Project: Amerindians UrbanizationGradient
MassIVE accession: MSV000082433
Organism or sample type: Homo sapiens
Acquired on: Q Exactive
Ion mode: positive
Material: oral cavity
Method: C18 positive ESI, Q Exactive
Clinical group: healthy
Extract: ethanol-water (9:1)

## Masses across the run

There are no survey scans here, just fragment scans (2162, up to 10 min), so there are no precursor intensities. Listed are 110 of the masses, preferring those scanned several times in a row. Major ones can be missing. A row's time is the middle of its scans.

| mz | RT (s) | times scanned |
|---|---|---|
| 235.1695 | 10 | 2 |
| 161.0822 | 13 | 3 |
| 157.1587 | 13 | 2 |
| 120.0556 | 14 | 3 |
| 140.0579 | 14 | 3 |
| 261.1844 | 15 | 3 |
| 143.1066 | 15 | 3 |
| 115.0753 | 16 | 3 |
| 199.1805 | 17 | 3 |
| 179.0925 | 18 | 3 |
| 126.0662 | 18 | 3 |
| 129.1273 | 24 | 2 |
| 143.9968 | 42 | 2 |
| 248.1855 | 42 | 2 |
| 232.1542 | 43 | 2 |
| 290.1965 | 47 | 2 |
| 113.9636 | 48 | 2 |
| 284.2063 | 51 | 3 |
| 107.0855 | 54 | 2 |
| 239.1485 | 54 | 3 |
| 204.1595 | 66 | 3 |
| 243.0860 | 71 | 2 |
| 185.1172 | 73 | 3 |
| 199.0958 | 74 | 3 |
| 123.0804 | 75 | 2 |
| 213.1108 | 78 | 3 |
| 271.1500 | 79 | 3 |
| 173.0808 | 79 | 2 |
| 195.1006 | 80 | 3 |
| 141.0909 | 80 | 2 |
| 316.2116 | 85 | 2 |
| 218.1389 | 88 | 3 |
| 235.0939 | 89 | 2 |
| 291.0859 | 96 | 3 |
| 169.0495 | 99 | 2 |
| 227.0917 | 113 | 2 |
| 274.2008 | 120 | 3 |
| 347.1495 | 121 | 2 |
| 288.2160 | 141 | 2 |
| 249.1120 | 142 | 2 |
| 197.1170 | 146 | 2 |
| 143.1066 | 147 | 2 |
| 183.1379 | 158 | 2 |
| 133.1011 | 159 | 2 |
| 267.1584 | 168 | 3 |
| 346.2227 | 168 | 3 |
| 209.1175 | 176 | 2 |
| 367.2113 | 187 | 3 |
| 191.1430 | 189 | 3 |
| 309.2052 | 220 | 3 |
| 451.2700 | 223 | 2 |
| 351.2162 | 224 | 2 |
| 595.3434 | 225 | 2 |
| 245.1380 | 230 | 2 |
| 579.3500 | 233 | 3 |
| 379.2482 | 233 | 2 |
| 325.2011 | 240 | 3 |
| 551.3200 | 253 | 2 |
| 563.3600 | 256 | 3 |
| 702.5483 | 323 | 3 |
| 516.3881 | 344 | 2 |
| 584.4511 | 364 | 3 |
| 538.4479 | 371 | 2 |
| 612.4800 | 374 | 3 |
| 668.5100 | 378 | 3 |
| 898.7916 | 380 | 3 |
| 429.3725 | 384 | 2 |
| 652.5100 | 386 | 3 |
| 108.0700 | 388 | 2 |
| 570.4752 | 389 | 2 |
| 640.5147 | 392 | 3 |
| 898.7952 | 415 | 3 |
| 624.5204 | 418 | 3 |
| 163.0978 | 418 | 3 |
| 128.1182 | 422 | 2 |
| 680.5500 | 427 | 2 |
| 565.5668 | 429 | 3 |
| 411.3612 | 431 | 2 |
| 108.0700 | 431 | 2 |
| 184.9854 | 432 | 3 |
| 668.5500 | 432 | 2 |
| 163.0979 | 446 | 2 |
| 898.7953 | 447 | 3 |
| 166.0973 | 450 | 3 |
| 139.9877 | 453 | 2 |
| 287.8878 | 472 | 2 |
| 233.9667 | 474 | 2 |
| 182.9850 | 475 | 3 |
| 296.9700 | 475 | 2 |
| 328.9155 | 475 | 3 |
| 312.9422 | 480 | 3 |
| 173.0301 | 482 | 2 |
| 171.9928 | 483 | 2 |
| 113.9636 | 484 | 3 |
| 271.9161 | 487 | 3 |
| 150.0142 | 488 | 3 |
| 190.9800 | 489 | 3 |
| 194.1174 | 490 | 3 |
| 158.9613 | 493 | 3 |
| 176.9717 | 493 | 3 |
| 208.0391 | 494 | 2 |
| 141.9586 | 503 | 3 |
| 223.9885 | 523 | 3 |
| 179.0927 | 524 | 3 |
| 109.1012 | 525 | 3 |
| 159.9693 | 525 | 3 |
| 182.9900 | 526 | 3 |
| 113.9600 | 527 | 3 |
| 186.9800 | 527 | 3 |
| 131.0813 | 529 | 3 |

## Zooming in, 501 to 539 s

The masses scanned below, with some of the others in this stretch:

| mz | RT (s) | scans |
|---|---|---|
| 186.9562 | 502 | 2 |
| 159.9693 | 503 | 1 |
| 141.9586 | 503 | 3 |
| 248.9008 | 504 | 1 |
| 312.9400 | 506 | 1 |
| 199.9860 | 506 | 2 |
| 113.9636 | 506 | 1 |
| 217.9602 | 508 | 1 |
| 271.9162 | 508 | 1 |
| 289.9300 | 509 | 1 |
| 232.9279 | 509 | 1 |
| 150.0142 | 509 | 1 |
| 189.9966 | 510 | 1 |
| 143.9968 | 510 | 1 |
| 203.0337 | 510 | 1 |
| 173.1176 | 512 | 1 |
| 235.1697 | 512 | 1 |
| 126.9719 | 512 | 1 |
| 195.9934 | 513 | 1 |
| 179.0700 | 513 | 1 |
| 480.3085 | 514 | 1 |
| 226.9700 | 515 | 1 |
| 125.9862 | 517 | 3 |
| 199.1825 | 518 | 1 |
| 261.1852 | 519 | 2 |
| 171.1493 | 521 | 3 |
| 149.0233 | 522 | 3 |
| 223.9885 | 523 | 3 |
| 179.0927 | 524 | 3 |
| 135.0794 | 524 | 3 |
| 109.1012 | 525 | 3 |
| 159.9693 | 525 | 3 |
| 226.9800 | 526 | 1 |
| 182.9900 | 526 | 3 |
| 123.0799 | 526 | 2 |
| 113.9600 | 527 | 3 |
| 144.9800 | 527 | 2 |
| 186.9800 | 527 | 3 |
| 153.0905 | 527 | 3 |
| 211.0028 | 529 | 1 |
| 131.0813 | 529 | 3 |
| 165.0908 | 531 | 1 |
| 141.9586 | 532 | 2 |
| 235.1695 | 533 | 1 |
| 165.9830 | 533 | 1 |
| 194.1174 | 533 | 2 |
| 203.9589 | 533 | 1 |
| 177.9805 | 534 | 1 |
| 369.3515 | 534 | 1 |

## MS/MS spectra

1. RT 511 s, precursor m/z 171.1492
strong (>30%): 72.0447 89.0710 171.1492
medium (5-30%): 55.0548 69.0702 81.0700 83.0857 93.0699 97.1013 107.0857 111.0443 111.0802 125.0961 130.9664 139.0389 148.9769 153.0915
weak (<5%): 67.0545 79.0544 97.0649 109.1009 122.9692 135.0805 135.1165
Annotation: Peaks explained: 89.0710 C3H9N2O+, 83.0857 C6H11+, 72.0447 C3H6NO+. Tentatively 3-Cyclohexyl-1,1-dimethylurea, CN(C)C(=O)NC1CCCCC1 (C9H18N2O, [M+H]+).
Chance of each structure for C9H18N2O [M+H]+:
0.52 3-Cyclohexyl-1,1-dimethylurea, CN(C)C(=O)NC1CCCCC1
0.04 N,N,4,4,6-pentamethyl-5,6-dihydro-1,3-oxazin-2-amine, CC1CC(C)(C)N=C(N(C)C)O1
0.44 something else

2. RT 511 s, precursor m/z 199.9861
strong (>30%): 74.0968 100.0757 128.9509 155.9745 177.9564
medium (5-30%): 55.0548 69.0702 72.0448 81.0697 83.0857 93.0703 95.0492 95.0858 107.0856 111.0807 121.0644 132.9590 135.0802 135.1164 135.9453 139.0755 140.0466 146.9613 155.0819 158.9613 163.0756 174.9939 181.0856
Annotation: Reads as inorganic or metal-containing ion. A better scan would help confirm this.

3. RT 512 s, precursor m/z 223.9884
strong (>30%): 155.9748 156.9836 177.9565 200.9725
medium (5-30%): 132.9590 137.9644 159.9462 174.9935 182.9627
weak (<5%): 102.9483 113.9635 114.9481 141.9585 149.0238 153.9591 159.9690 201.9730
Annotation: Reads as inorganic or metal-containing ion.

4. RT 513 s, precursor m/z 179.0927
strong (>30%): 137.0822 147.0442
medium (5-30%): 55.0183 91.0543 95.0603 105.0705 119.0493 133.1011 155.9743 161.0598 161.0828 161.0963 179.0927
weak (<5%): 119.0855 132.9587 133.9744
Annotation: Mass differences fit C2H2O to 137.0822. Likely formula C8H10N4O ([M+H]+, ion C8H11N4O+). A better scan would help confirm this.

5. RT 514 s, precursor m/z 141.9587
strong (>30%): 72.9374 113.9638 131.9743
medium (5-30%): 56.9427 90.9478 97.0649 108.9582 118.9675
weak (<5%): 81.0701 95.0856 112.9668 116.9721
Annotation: Reads as inorganic or metal-containing ion.

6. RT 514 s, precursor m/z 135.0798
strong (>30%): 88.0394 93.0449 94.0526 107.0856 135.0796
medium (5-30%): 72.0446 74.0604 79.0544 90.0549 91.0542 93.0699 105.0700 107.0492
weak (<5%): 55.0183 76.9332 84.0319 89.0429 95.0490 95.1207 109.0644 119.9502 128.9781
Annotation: Mass differences fit CO to 107.0856, CH2O to 105.0700, C2H2O to 93.0699. Ion formula C9H11O+; adduct and structure open. A better scan would help confirm this.

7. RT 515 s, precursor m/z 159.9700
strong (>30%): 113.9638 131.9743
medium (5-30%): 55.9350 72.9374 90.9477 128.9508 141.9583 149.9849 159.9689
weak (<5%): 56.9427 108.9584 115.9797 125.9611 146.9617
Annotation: Reads as inorganic or metal-containing ion.

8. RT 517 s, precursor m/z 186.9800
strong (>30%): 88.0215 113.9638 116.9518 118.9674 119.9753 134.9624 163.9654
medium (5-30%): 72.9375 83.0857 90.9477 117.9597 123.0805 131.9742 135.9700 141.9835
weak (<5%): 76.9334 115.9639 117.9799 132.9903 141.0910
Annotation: Reads as inorganic or metal-containing ion.

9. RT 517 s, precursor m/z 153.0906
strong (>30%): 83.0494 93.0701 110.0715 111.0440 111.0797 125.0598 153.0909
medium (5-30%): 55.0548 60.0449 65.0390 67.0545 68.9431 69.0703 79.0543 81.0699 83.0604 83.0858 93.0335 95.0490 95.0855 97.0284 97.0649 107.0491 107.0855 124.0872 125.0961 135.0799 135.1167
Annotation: Mass differences fit C2H4 to 125.0598, C2H2O to 111.0797, C3H6 to 111.0440, C2H4O2 to 93.0701. Assigned product ions: 125.0598 C7H9O2+, 111.0797 C7H11O+, 111.0440 C6H7O2+, 83.0494 C5H7O+. Best ion formula, uncertain: C9H13O2+.

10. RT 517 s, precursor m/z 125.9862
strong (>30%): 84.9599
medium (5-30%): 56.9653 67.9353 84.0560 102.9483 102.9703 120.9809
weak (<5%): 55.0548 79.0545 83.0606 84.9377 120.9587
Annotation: Reads as inorganic or metal-containing ion.

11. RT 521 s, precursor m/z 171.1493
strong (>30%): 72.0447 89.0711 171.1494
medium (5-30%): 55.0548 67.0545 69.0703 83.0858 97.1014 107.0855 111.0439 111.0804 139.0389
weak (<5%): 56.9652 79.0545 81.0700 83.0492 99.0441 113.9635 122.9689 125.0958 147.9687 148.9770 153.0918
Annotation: Assigned ions: 89.0711 C3H9N2O+, 83.0858 C6H11+, 72.0447 C3H6NO+, 55.0548 C4H7+. [M+H]+ of C9H18N2O; a weak lead is 3-Cyclohexyl-1,1-dimethylurea, CN(C)C(=O)NC1CCCCC1 or something close to it.
Chance of each structure for C9H18N2O [M+H]+:
0.31 3-Cyclohexyl-1,1-dimethylurea, CN(C)C(=O)NC1CCCCC1
0.69 something else

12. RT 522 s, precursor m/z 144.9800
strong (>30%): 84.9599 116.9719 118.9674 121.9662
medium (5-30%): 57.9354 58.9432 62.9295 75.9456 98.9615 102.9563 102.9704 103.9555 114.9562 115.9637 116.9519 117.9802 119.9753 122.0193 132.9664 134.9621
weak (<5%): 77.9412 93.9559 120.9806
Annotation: Reads as inorganic or metal-containing ion.

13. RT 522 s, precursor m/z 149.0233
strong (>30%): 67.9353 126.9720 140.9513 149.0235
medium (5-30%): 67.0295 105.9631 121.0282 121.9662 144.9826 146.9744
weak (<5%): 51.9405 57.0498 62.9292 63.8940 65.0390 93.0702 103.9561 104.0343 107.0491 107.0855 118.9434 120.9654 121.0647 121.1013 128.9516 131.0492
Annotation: Mass differences fit CO to 121.0282. Ion formula C8H5O3+; adduct and structure open. A better scan would help confirm this. Much of the strong signal is not assigned to this ion.

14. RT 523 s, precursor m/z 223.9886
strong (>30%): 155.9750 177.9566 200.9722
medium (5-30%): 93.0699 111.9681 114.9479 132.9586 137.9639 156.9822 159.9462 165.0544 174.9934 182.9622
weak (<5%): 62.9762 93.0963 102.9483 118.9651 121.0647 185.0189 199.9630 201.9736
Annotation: Reads as inorganic or metal-containing ion.

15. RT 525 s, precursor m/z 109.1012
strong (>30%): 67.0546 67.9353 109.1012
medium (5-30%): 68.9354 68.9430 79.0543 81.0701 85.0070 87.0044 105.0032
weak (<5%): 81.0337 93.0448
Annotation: Mass differences fit C2H4 to 81.0701, C3H6 to 67.0546. Assigned product ions: 81.0701 C6H9+, 79.0543 C6H7+, 67.0546 C5H7+. Ion formula C8H13+; adduct and structure open.

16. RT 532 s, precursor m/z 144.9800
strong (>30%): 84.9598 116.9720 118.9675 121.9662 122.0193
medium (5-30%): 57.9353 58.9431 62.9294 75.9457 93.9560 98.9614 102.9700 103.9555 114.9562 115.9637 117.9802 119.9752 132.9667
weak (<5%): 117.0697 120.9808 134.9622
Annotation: Reads as inorganic or metal-containing ion.

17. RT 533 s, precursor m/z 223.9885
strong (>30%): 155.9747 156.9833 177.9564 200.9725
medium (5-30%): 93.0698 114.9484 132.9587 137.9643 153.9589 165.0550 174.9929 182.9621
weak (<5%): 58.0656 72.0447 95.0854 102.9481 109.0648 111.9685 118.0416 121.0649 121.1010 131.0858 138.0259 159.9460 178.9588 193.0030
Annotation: Reads as inorganic or metal-containing ion.

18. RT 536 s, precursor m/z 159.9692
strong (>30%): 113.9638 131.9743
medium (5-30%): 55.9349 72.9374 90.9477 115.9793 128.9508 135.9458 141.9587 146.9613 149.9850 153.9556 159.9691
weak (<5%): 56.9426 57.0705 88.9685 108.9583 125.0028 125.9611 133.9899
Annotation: Reads as inorganic or metal-containing ion.

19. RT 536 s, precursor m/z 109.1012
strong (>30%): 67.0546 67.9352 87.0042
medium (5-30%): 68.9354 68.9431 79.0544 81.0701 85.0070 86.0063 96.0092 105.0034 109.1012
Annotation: Mass differences fit C2H4 to 81.0701, C3H6 to 67.0546. Assigned product ions: 81.0701 C6H9+, 67.0546 C5H7+. Ion formula C8H13+; adduct and structure open. Much of the strong signal is not assigned to this ion.

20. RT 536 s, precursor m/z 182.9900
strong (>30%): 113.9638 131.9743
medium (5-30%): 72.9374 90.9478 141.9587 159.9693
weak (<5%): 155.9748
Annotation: Reads as inorganic or metal-containing ion.

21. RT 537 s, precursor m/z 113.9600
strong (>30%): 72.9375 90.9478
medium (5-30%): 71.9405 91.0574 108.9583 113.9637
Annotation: Reads as inorganic or metal-containing ion. A better scan would help confirm this.

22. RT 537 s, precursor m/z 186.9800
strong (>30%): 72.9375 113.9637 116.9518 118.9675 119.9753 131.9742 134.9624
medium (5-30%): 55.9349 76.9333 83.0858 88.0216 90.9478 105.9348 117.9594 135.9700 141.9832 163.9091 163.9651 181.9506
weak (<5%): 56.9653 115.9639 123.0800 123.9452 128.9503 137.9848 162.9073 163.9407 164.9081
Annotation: Reads as inorganic or metal-containing ion.

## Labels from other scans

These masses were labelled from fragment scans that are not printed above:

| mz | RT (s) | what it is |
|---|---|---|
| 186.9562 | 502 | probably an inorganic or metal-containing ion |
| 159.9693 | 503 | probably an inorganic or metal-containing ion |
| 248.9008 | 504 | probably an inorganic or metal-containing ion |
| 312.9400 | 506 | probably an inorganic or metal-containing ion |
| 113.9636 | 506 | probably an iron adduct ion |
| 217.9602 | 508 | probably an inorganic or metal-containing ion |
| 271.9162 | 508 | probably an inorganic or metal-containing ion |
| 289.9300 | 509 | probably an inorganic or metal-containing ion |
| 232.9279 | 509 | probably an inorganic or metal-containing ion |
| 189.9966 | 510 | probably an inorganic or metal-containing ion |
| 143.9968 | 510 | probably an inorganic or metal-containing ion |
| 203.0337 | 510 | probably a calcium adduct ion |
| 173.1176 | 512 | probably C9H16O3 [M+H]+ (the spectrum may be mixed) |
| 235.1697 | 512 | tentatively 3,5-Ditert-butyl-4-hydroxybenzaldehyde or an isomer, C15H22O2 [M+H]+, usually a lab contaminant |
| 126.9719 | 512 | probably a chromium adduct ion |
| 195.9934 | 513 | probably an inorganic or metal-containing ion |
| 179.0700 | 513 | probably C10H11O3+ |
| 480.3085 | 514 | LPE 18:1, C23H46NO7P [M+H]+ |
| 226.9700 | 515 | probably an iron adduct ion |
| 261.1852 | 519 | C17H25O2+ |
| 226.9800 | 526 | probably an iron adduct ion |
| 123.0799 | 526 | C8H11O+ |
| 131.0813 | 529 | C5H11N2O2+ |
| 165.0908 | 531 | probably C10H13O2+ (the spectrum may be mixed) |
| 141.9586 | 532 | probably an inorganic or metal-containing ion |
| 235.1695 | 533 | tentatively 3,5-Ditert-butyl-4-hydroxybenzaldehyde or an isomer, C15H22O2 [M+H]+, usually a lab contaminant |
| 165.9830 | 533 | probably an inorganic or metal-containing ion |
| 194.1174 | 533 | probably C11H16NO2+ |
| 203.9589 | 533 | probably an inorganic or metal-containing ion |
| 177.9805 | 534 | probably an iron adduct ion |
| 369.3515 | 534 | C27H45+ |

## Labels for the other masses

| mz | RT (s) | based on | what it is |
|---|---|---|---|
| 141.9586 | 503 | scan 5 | probably an inorganic or metal-containing ion |
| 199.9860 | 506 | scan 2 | probably an inorganic or metal-containing ion |
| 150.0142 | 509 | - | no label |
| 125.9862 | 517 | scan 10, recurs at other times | probably an inorganic or metal-containing ion (perhaps background, or a peak's tail) |
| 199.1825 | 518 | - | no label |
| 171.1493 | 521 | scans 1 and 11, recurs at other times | tentatively 3-Cyclohexyl-1,1-dimethylurea, C9H18N2O [M+H]+ (perhaps background, or a peak's tail) |
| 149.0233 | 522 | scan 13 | probably C8H5O3+ (the spectrum may be mixed) |
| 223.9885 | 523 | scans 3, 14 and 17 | probably an inorganic or metal-containing ion |
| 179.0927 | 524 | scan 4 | probably C8H10N4O [M+H]+ |
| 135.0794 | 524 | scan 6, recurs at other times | probably C9H11O+ (perhaps background, or a peak's tail) |
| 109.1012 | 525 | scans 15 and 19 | probably C8H13+ |
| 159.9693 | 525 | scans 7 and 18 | probably an inorganic or metal-containing ion |
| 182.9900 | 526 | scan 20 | probably an inorganic or metal-containing ion |
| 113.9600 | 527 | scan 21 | probably an inorganic or metal-containing ion |
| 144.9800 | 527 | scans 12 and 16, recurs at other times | probably an inorganic or metal-containing ion (perhaps background, or a peak's tail) |
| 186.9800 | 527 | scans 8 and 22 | probably an inorganic or metal-containing ion |
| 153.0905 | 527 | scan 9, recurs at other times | tentatively C9H13O2+ (perhaps background, or a peak's tail) |
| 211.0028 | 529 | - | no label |